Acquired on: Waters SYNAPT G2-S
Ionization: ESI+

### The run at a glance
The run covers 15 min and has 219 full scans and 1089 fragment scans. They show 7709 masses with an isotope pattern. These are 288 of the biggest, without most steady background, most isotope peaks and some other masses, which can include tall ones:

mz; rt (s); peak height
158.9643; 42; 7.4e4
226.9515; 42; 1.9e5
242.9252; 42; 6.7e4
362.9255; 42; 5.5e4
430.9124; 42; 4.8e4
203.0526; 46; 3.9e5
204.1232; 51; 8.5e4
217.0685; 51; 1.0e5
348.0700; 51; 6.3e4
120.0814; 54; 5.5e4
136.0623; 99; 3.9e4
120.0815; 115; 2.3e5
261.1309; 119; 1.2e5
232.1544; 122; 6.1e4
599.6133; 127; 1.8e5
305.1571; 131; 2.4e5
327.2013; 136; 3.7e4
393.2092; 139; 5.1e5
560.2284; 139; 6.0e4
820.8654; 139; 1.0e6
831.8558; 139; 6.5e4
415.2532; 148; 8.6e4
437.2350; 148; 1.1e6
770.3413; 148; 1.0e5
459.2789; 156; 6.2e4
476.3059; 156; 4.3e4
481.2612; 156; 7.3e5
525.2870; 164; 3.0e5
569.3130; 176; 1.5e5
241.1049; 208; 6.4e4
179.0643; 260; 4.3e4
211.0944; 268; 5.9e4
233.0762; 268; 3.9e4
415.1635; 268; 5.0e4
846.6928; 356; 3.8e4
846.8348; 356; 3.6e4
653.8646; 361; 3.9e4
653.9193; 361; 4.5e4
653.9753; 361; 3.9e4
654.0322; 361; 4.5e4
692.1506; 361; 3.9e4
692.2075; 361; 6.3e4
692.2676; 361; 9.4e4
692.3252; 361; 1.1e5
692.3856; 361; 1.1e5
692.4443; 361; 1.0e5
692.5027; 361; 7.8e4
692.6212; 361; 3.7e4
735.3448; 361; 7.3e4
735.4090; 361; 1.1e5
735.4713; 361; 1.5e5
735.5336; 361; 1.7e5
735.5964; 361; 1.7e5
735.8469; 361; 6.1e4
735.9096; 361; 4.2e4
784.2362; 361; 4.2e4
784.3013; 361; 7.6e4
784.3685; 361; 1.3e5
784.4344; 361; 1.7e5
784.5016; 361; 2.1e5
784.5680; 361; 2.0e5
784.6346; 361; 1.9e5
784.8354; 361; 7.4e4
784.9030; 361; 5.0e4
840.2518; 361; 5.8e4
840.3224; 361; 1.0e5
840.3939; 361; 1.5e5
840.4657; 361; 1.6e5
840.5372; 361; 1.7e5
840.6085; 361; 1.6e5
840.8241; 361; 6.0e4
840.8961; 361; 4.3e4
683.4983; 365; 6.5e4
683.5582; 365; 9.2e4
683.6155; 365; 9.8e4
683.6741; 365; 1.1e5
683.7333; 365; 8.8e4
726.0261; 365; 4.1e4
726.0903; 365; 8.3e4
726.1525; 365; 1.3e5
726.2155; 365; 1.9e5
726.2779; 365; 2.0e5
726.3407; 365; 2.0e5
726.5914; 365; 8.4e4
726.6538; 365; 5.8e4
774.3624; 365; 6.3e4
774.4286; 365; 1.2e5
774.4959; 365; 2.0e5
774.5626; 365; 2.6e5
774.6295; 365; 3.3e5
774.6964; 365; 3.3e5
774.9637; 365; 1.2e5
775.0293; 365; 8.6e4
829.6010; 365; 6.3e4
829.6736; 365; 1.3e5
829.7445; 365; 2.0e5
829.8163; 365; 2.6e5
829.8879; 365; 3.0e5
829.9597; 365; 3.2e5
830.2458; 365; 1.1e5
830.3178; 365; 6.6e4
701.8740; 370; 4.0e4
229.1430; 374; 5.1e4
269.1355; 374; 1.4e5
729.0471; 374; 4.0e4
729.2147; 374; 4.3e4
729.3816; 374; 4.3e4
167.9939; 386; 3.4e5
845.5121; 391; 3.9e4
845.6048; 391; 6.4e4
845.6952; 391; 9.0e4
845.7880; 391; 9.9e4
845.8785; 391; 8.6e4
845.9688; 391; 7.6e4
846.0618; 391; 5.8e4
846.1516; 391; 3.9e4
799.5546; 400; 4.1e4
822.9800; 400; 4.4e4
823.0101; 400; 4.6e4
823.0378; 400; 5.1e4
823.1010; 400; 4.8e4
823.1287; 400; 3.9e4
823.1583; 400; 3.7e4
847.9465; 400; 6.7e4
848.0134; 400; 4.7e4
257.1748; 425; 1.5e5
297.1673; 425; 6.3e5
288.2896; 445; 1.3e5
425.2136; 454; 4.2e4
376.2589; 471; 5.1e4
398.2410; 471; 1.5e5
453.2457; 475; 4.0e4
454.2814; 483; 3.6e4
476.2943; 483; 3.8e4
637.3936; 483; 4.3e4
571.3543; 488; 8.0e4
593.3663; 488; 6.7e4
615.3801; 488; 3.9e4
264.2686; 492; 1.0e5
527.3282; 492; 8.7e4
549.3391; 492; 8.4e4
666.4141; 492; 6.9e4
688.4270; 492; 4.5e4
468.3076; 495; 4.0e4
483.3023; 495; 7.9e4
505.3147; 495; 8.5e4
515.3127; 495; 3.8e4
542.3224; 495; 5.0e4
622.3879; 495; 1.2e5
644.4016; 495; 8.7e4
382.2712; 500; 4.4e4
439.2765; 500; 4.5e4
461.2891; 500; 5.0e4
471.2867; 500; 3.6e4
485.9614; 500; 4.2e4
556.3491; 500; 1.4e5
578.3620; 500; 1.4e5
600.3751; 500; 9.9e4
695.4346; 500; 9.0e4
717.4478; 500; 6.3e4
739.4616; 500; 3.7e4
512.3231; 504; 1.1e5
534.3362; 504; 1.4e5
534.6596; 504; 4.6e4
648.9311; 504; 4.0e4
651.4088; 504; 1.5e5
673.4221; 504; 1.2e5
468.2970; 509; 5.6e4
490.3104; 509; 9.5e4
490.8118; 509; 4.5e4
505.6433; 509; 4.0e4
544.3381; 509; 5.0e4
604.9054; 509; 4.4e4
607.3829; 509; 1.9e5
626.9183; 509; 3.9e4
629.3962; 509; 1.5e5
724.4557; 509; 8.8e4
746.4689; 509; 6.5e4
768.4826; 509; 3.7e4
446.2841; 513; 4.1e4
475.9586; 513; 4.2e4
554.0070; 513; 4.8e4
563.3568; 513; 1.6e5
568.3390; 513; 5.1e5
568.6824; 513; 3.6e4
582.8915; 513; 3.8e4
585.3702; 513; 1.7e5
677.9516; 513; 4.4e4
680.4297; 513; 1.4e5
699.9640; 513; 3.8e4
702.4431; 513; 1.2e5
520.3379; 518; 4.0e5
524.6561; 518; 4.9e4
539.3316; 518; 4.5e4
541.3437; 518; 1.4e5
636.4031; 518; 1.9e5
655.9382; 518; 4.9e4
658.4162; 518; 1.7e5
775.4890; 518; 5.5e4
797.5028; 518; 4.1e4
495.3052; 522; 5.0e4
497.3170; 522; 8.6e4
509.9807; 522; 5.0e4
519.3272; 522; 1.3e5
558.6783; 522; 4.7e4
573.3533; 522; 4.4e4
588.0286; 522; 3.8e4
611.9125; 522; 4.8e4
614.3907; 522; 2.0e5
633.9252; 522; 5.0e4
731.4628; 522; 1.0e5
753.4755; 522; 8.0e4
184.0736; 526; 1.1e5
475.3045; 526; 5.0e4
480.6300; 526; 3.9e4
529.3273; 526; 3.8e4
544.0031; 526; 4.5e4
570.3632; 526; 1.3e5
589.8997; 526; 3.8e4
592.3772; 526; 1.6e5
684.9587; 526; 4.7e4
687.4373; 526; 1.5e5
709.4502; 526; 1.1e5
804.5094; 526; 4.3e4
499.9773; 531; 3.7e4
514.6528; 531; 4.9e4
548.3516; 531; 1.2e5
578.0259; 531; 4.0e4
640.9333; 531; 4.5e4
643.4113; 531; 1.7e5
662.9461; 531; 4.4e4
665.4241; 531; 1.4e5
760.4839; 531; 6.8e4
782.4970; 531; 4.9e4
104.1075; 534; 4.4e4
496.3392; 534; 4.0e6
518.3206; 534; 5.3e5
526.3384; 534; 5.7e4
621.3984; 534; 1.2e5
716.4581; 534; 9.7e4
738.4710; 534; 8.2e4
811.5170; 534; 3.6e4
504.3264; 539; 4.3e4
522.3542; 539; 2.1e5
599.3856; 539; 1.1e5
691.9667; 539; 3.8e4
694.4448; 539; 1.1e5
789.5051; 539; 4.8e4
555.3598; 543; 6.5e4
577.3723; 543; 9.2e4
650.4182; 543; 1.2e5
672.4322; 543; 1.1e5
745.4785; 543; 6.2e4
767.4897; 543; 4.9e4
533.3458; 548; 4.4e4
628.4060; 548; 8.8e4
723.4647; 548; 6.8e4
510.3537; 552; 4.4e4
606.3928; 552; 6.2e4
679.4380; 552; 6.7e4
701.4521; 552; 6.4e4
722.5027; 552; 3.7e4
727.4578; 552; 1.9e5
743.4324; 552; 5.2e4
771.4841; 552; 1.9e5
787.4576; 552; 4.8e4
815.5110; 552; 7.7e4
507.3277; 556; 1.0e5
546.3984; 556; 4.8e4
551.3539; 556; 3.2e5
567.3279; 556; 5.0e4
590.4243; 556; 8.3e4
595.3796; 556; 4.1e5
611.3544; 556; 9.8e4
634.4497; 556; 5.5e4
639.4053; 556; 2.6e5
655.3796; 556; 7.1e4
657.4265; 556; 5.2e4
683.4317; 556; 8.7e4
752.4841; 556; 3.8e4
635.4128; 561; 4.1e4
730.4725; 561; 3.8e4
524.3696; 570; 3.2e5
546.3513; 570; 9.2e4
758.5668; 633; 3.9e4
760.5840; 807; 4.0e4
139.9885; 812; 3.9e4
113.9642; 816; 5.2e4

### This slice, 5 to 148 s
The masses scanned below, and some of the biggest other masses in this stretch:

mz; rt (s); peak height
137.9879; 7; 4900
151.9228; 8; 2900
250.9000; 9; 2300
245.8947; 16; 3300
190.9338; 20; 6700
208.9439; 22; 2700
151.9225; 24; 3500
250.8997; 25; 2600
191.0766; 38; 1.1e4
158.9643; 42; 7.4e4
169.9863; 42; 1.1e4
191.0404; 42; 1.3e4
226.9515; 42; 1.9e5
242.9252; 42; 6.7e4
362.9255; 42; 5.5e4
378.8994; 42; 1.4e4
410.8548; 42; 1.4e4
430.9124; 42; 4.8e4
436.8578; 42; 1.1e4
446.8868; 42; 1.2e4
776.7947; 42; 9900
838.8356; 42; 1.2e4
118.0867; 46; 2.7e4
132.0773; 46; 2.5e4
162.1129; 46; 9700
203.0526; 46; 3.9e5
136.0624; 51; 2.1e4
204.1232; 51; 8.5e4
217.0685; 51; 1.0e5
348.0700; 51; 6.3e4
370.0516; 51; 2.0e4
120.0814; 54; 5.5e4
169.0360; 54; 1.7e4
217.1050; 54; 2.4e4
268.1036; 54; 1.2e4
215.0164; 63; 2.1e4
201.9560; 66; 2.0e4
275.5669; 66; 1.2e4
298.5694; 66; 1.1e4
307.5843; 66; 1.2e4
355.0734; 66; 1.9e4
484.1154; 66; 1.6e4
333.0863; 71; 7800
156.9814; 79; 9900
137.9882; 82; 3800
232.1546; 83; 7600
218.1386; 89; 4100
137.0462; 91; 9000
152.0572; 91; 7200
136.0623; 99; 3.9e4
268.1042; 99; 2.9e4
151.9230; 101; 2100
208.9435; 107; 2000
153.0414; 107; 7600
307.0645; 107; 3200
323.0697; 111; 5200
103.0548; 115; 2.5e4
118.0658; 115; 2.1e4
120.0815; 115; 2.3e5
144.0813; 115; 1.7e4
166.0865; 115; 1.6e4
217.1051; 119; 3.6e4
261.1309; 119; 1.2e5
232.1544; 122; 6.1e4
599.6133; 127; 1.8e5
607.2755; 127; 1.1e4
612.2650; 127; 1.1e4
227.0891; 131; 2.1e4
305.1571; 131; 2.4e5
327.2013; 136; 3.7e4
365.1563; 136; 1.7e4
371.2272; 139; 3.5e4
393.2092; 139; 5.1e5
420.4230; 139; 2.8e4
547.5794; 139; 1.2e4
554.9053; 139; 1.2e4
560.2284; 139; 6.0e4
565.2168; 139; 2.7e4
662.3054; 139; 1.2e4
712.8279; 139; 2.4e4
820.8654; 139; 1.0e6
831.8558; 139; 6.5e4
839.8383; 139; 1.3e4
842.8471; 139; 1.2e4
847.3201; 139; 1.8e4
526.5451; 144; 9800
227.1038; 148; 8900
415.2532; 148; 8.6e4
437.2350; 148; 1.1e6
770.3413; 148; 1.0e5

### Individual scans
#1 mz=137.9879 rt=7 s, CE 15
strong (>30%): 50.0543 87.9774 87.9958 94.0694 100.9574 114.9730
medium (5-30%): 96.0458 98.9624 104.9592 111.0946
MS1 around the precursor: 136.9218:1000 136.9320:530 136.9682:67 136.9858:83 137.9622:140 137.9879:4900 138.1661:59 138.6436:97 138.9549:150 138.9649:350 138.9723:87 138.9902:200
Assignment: Reads as inorganic or metal-containing ion. A better scan would help confirm this. Estimated probability 0.77.

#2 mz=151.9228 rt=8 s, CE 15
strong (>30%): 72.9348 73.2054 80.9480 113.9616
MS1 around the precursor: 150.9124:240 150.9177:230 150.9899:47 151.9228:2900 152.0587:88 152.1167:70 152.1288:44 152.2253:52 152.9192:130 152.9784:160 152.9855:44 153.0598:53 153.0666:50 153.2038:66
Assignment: Reads as inorganic or metal-containing ion. A better scan would help confirm this. Estimated probability 0.78.

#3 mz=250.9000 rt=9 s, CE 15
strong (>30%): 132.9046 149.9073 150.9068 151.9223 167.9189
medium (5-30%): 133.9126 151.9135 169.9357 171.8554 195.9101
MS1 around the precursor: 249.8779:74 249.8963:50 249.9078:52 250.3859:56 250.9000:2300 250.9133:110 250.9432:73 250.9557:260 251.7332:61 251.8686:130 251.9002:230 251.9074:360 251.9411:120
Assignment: Reads as inorganic or metal-containing ion. A better scan would help confirm this. Estimated probability 0.78.

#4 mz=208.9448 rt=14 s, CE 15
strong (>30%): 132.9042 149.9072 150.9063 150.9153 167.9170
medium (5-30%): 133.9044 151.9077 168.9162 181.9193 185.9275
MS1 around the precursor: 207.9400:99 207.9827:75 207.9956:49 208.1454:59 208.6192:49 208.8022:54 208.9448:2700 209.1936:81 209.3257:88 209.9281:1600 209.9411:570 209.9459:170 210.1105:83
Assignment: Reads as inorganic or metal-containing ion. Estimated probability 0.80.

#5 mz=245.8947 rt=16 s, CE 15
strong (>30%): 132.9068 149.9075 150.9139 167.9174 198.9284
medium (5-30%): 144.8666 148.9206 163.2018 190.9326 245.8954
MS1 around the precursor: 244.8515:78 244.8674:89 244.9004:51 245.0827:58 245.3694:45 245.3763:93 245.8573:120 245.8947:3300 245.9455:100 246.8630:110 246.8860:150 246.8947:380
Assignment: Reads as inorganic or metal-containing ion. A better scan would help confirm this. Estimated probability 0.78.

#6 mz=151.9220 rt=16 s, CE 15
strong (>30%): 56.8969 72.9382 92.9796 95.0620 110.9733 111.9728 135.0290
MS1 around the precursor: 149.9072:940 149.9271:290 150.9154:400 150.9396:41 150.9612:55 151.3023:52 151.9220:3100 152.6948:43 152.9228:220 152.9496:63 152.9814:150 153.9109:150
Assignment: Reads as inorganic or metal-containing ion. A better scan would help confirm this. Estimated probability 0.77.

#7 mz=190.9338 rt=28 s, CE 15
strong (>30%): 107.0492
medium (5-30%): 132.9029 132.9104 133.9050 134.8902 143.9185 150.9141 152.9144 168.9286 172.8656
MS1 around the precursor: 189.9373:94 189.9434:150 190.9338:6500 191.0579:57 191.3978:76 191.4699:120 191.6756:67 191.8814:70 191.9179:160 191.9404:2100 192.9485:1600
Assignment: Reads as inorganic or metal-containing ion. A better scan would help confirm this. Estimated probability 0.77.

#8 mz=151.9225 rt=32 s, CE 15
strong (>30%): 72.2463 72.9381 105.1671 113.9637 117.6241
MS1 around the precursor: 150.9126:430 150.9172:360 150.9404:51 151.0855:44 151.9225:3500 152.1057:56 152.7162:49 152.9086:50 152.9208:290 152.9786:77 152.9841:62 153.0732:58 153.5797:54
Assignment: Reads as inorganic or metal-containing ion. A better scan would help confirm this. Estimated probability 0.77.

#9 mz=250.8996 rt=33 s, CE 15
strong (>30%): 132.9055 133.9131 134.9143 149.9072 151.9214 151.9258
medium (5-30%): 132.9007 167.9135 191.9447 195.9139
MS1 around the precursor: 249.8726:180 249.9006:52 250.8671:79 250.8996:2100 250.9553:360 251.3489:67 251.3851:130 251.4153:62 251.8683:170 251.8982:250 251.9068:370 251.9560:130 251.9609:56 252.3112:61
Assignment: Reads as inorganic or metal-containing ion. A better scan would help confirm this. Estimated probability 0.78.

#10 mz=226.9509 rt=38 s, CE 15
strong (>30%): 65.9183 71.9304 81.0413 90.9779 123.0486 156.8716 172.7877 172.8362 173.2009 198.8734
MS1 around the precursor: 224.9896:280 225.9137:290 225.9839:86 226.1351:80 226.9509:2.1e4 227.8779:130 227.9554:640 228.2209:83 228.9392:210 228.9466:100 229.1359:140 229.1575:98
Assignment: Reads as salt cluster ion. A better scan would help confirm this. Estimated probability 0.95.

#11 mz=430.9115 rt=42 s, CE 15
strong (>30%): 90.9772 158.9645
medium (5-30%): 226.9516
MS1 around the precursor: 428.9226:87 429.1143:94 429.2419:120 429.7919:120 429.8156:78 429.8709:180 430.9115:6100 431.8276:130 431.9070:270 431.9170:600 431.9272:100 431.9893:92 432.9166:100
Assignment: Reads as salt cluster ion. Estimated probability 0.84.

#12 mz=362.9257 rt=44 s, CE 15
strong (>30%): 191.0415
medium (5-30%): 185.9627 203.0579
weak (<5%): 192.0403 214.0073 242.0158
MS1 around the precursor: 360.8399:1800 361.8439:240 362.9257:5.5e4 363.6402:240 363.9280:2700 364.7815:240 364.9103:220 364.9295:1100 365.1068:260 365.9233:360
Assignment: Reads as salt cluster ion. A better scan would help confirm this. Estimated probability 0.92.

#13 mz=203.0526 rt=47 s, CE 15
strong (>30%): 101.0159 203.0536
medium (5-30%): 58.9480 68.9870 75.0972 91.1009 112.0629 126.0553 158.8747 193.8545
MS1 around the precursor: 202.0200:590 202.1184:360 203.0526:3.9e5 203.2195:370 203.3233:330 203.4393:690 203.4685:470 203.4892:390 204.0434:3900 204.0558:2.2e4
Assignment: Tentative composition C6H12NaO6+. Possibly formed in the source. Much of the strong signal is not assigned to this ion.

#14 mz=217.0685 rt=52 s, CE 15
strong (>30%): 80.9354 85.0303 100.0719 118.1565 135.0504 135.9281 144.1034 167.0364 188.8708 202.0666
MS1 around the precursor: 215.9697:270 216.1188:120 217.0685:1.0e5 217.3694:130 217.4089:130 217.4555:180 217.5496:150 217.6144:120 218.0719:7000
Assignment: No confident formula. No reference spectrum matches.

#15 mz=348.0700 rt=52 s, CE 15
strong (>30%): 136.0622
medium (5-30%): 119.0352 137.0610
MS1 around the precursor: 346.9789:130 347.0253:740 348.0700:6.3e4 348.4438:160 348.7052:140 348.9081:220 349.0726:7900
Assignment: [M+H]+ of C10H14N5O7P, probably adenosine 5'-monophosphate, Nc1ncnc2c1ncn2C1OC(COP(=O)(O)O)C(O)C1O. Estimated probability 0.78. Class: Purine nucleotides.
Structure candidates for C10H14N5O7P [M+H]+, most likely first: adenosine 5'-monophosphate, Nc1ncnc2c1ncn2C1OC(COP(=O)(O)O)C(O)C1O: 78%; 2'-Adenylic acid, Nc1ncnc2c1ncn2C1OC(CO)C(O)C1OP(=O)(O)O: 5%; 3'-AMP, Nc1ncnc2c1ncn2C1OC(CO)C(OP(=O)(O)O)C1O: 4%; 7-(5-O-phosphono-ribofuranosyl)-7H-purin-2-amine, N=c1nc2ncn(C3OC(COP(=O)(O)O)C(O)C3O)c2c[nH]1: 3%; other: 10%

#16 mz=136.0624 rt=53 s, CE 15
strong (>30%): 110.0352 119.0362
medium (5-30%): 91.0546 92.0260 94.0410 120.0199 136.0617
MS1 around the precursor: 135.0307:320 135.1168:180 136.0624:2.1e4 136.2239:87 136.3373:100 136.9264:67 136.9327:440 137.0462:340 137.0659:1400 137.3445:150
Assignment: Comes out with scan 15, which has this ion among its fragments, so it may be a piece formed before the scan. Going by this scan only: The ion is C5H6N5+. A better scan would help confirm this. Estimated probability 0.98.
Annotated peaks: 94.0410 C4H4N3+; 119.0362 C5H3N4+; 136.0617 precursor

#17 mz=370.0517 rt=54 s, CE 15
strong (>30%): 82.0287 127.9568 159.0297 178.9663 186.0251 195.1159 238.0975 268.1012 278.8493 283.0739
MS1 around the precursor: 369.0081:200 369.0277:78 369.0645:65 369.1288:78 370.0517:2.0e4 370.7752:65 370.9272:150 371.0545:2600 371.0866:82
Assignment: Elutes with scan 15, and the two masses fit one molecule, C10H14N5O7P, as [M+H]+ there and [M+Na]+ here. That would make the ion C10H14N5NaO7P+.

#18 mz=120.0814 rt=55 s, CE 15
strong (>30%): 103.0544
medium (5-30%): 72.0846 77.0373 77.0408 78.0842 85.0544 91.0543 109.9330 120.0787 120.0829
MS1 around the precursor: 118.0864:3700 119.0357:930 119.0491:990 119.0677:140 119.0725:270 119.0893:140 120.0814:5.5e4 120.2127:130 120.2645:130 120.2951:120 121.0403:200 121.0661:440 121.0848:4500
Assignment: The ion is C8H10N+. A better scan would help confirm this. Estimated probability 0.96.
Annotated peaks: 91.0543 C7H7+; 103.0544 C8H7+

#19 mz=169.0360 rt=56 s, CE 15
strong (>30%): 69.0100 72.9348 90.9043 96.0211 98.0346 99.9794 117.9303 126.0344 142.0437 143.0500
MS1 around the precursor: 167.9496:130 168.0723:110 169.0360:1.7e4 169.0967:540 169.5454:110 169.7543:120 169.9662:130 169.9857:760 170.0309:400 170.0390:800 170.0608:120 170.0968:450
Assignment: Tentatively Uric acid, O=c1[nH]c(=O)c2[nH]c(O)nc2[nH]1 or a related isomer (C5H4N4O3, [M+H]+). Much of the strong signal is not assigned to this ion.

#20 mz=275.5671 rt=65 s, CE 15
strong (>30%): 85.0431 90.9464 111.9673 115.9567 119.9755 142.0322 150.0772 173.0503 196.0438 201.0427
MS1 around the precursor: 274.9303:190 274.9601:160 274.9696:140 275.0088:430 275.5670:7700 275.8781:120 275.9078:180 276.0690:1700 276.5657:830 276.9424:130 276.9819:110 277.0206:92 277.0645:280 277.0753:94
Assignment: Reads as multiply charged ion. This ion alone may not settle the call. Estimated probability 0.90.

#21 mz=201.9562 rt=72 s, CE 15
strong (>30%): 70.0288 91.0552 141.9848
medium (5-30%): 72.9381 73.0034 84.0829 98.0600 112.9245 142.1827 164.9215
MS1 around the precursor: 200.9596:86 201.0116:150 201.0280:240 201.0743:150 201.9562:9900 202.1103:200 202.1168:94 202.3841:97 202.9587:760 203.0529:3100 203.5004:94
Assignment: No confident formula. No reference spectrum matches.

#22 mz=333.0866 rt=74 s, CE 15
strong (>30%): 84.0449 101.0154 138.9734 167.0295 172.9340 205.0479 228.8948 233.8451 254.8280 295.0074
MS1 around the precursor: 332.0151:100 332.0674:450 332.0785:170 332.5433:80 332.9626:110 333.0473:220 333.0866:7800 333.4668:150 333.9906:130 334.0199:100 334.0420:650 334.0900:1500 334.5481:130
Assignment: No confident formula. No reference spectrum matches.

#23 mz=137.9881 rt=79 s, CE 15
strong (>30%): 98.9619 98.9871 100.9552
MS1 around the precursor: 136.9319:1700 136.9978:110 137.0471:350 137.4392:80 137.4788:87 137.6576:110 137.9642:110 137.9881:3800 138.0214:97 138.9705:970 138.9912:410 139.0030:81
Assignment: Reads as inorganic or metal-containing ion. A better scan would help confirm this. Estimated probability 0.75.

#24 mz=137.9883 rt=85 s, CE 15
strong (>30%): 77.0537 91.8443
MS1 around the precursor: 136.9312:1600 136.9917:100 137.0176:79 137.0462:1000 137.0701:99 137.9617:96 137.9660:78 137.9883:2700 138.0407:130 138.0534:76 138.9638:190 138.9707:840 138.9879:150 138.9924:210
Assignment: Reads as inorganic or metal-containing ion. A better scan would help confirm this. Estimated probability 0.73.

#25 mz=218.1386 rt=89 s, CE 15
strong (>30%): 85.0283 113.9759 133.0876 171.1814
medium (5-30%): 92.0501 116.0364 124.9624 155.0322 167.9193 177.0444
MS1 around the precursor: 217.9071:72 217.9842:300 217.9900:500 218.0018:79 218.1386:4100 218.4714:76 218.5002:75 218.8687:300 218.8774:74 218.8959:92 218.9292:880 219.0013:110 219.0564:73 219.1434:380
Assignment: The ion is C10H20NO4+. Much of the strong signal is not assigned to this ion.

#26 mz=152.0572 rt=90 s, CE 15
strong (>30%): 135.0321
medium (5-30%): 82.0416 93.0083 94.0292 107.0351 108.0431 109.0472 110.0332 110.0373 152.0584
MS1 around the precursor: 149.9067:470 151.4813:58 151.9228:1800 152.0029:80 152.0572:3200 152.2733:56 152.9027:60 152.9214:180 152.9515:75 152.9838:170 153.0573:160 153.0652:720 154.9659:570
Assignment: The ion is C5H6N5O+. A better scan would help confirm this.

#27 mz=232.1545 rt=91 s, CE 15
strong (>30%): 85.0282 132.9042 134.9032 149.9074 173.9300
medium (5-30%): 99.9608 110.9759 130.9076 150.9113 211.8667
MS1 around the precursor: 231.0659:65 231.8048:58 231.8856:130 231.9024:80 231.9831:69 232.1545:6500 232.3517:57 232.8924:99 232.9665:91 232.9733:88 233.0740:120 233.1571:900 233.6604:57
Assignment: Tentative composition C11H22NO4+. A better scan would help confirm this. Much of the strong signal is not assigned to this ion.

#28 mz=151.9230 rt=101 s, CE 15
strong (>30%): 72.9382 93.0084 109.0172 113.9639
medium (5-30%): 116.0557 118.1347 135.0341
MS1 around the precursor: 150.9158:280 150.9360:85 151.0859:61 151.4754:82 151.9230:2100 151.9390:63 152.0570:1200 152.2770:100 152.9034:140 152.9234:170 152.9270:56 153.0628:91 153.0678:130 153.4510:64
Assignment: Reads as inorganic or metal-containing ion. A better scan would help confirm this. Estimated probability 0.78. The spectrum may be mixed.

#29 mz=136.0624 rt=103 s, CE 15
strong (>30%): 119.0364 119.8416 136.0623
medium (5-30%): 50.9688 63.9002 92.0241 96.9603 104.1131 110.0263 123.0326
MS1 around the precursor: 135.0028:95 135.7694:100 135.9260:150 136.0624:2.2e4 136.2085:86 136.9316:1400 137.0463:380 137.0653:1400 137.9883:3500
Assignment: The ion is C5H6N5+. A better scan would help confirm this.

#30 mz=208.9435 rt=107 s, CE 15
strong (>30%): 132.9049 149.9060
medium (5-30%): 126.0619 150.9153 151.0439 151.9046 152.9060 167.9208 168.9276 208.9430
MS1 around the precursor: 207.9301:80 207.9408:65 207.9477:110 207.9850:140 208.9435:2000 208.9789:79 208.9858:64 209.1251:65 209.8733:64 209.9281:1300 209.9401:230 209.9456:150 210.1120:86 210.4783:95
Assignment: Reads as inorganic or metal-containing ion. Estimated probability 0.80.

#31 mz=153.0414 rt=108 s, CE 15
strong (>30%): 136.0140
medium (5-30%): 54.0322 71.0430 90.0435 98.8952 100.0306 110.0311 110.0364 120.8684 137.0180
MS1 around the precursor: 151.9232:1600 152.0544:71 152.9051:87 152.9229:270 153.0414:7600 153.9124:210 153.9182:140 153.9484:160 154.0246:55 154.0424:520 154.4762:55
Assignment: Tentatively Oxypurinol, O=c1nc2[nH][nH]cc-2c(=O)[nH]1 (C5H4N4O2, [M+H]+). A better scan would help confirm this. Estimated probability 0.54.
Structure candidates for C5H4N4O2 [M+H]+, most likely first: Oxypurinol, O=c1nc2[nH][nH]cc-2c(=O)[nH]1: 54%; 3-hydroxy-7H-purin-6-one, O=c1ncn(O)c2nc[nH]c12: 3%; other: 43%
Annotated peaks: 110.0364 C4H4N3O+

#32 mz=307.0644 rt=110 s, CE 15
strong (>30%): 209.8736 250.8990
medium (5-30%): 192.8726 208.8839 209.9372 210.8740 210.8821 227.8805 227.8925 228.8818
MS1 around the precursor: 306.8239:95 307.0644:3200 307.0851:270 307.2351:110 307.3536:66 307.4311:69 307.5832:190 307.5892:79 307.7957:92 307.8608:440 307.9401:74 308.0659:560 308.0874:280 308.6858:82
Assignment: Reads as inorganic or metal-containing ion. A better scan would help confirm this. Estimated probability 0.78.

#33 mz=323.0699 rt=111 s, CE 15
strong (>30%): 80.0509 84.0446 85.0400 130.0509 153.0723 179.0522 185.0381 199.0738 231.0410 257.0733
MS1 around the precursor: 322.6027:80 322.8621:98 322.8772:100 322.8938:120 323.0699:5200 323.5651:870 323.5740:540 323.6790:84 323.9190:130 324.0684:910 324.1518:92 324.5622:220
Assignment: No confident formula. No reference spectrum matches.

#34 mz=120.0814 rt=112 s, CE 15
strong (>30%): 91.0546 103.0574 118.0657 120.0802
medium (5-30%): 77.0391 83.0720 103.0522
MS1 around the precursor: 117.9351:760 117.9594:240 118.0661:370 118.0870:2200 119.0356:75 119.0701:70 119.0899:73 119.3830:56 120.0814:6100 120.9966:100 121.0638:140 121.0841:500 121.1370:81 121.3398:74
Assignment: No confident formula. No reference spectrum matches.

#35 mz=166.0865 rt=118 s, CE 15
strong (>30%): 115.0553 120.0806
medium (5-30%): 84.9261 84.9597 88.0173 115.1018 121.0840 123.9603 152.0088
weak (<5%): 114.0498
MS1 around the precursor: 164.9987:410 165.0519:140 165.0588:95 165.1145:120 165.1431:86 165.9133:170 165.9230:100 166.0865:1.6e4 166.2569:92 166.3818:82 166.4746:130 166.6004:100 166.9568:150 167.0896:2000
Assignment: The ion is C9H12NO2+. A better scan would help confirm this.

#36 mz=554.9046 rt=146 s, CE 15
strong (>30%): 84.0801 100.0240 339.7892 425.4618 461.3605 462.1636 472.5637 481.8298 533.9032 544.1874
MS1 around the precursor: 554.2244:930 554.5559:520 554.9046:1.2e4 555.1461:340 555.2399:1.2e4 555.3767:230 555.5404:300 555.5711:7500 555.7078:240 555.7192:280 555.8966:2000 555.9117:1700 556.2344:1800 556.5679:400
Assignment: No confident formula. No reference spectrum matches. The spectrum may be mixed.

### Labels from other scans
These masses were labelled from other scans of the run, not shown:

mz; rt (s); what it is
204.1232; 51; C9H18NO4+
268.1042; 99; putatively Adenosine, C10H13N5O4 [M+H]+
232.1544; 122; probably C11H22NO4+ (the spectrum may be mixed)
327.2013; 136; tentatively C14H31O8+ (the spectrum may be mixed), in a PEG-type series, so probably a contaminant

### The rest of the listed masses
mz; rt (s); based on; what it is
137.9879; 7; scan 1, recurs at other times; probably an inorganic or metal-containing ion (perhaps background, or a peak's tail)
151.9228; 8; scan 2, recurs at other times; probably an inorganic or metal-containing ion (perhaps background, or a peak's tail)
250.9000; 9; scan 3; probably an inorganic or metal-containing ion
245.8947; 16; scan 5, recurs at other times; probably an inorganic or metal-containing ion (perhaps background, or a peak's tail)
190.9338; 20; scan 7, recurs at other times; probably an inorganic or metal-containing ion (perhaps background, or a peak's tail)
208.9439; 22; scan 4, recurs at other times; probably an inorganic or metal-containing ion (perhaps background, or a peak's tail)
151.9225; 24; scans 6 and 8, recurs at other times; probably an inorganic or metal-containing ion (perhaps background, or a peak's tail)
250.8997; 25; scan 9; probably an inorganic or metal-containing ion
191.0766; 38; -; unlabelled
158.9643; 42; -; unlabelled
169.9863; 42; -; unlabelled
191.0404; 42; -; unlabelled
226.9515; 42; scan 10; probably a salt cluster ion
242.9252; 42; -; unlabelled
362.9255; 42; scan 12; probably a salt cluster ion
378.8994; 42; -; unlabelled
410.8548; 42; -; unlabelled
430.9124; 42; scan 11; probably a salt cluster ion
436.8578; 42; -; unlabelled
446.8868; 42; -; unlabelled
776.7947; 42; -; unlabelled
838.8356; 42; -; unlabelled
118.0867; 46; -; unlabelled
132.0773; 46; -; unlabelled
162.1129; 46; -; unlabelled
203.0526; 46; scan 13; tentatively C6H12NaO6+ (the spectrum may be mixed)
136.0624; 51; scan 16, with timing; C5H6N5+, probably an in-source fragment of the molecule that gives 348.0700 (likely adenosine 5'-monophosphate)
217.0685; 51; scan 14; unlabelled
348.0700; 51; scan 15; likely adenosine 5'-monophosphate, C10H14N5O7P [M+H]+
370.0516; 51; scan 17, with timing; probably [M+Na]+ of the molecule that gives 348.0700 (likely adenosine 5'-monophosphate)
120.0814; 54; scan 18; probably C8H10N+
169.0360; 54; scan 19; tentatively Uric acid or an isomer, C5H4N4O3 [M+H]+ (the spectrum may be mixed)
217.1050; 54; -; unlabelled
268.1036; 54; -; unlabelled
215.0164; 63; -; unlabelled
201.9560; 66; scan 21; unlabelled
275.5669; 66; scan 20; probably a multiply charged ion
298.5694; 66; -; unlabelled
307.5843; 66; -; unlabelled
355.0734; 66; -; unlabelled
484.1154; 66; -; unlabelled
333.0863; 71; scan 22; unlabelled
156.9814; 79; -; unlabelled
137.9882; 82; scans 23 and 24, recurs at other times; probably an inorganic or metal-containing ion (perhaps background, or a peak's tail)
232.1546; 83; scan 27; tentatively C11H22NO4+ (the spectrum may be mixed)
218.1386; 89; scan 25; probably C10H20NO4+ (the spectrum may be mixed)
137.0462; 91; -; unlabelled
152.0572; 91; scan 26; probably C5H6N5O+
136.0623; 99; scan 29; probably C5H6N5+
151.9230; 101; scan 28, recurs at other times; probably an inorganic or metal-containing ion (perhaps background, or a peak's tail)
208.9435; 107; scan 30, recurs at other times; probably an inorganic or metal-containing ion (perhaps background, or a peak's tail)
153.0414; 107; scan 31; tentatively Oxypurinol, C5H4N4O2 [M+H]+
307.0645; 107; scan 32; probably an inorganic or metal-containing ion
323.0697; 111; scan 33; unlabelled
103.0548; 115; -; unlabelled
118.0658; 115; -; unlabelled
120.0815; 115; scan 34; unlabelled
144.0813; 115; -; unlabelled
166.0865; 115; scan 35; probably C9H12NO2+
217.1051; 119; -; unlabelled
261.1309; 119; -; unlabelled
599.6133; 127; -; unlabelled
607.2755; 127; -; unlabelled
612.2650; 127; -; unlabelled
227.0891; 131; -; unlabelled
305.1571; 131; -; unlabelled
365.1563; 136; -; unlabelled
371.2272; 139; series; likely a PEG-type polymer or detergent, one of a series 44.026 Da apart in neutral mass
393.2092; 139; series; likely a PEG-type polymer or detergent, one of a series 44.026 Da apart in neutral mass
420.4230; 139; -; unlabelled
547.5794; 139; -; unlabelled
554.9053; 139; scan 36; unlabelled
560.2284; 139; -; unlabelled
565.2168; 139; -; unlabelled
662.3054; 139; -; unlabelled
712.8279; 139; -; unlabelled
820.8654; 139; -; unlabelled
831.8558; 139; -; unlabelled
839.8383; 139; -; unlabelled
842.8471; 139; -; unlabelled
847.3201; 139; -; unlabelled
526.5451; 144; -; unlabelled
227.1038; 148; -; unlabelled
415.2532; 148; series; likely a PEG-type polymer or detergent, one of a series 44.026 Da apart in neutral mass
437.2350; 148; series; likely a PEG-type polymer or detergent, one of a series 44.026 Da apart in neutral mass
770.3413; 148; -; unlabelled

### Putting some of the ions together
- At 51 s, 3 masses probably come from one molecule, likely adenosine 5'-monophosphate (C10H14N5O7P): 348.0700 [M+H]+, 370.0516 [M+Na]+ and 136.0624 fragment.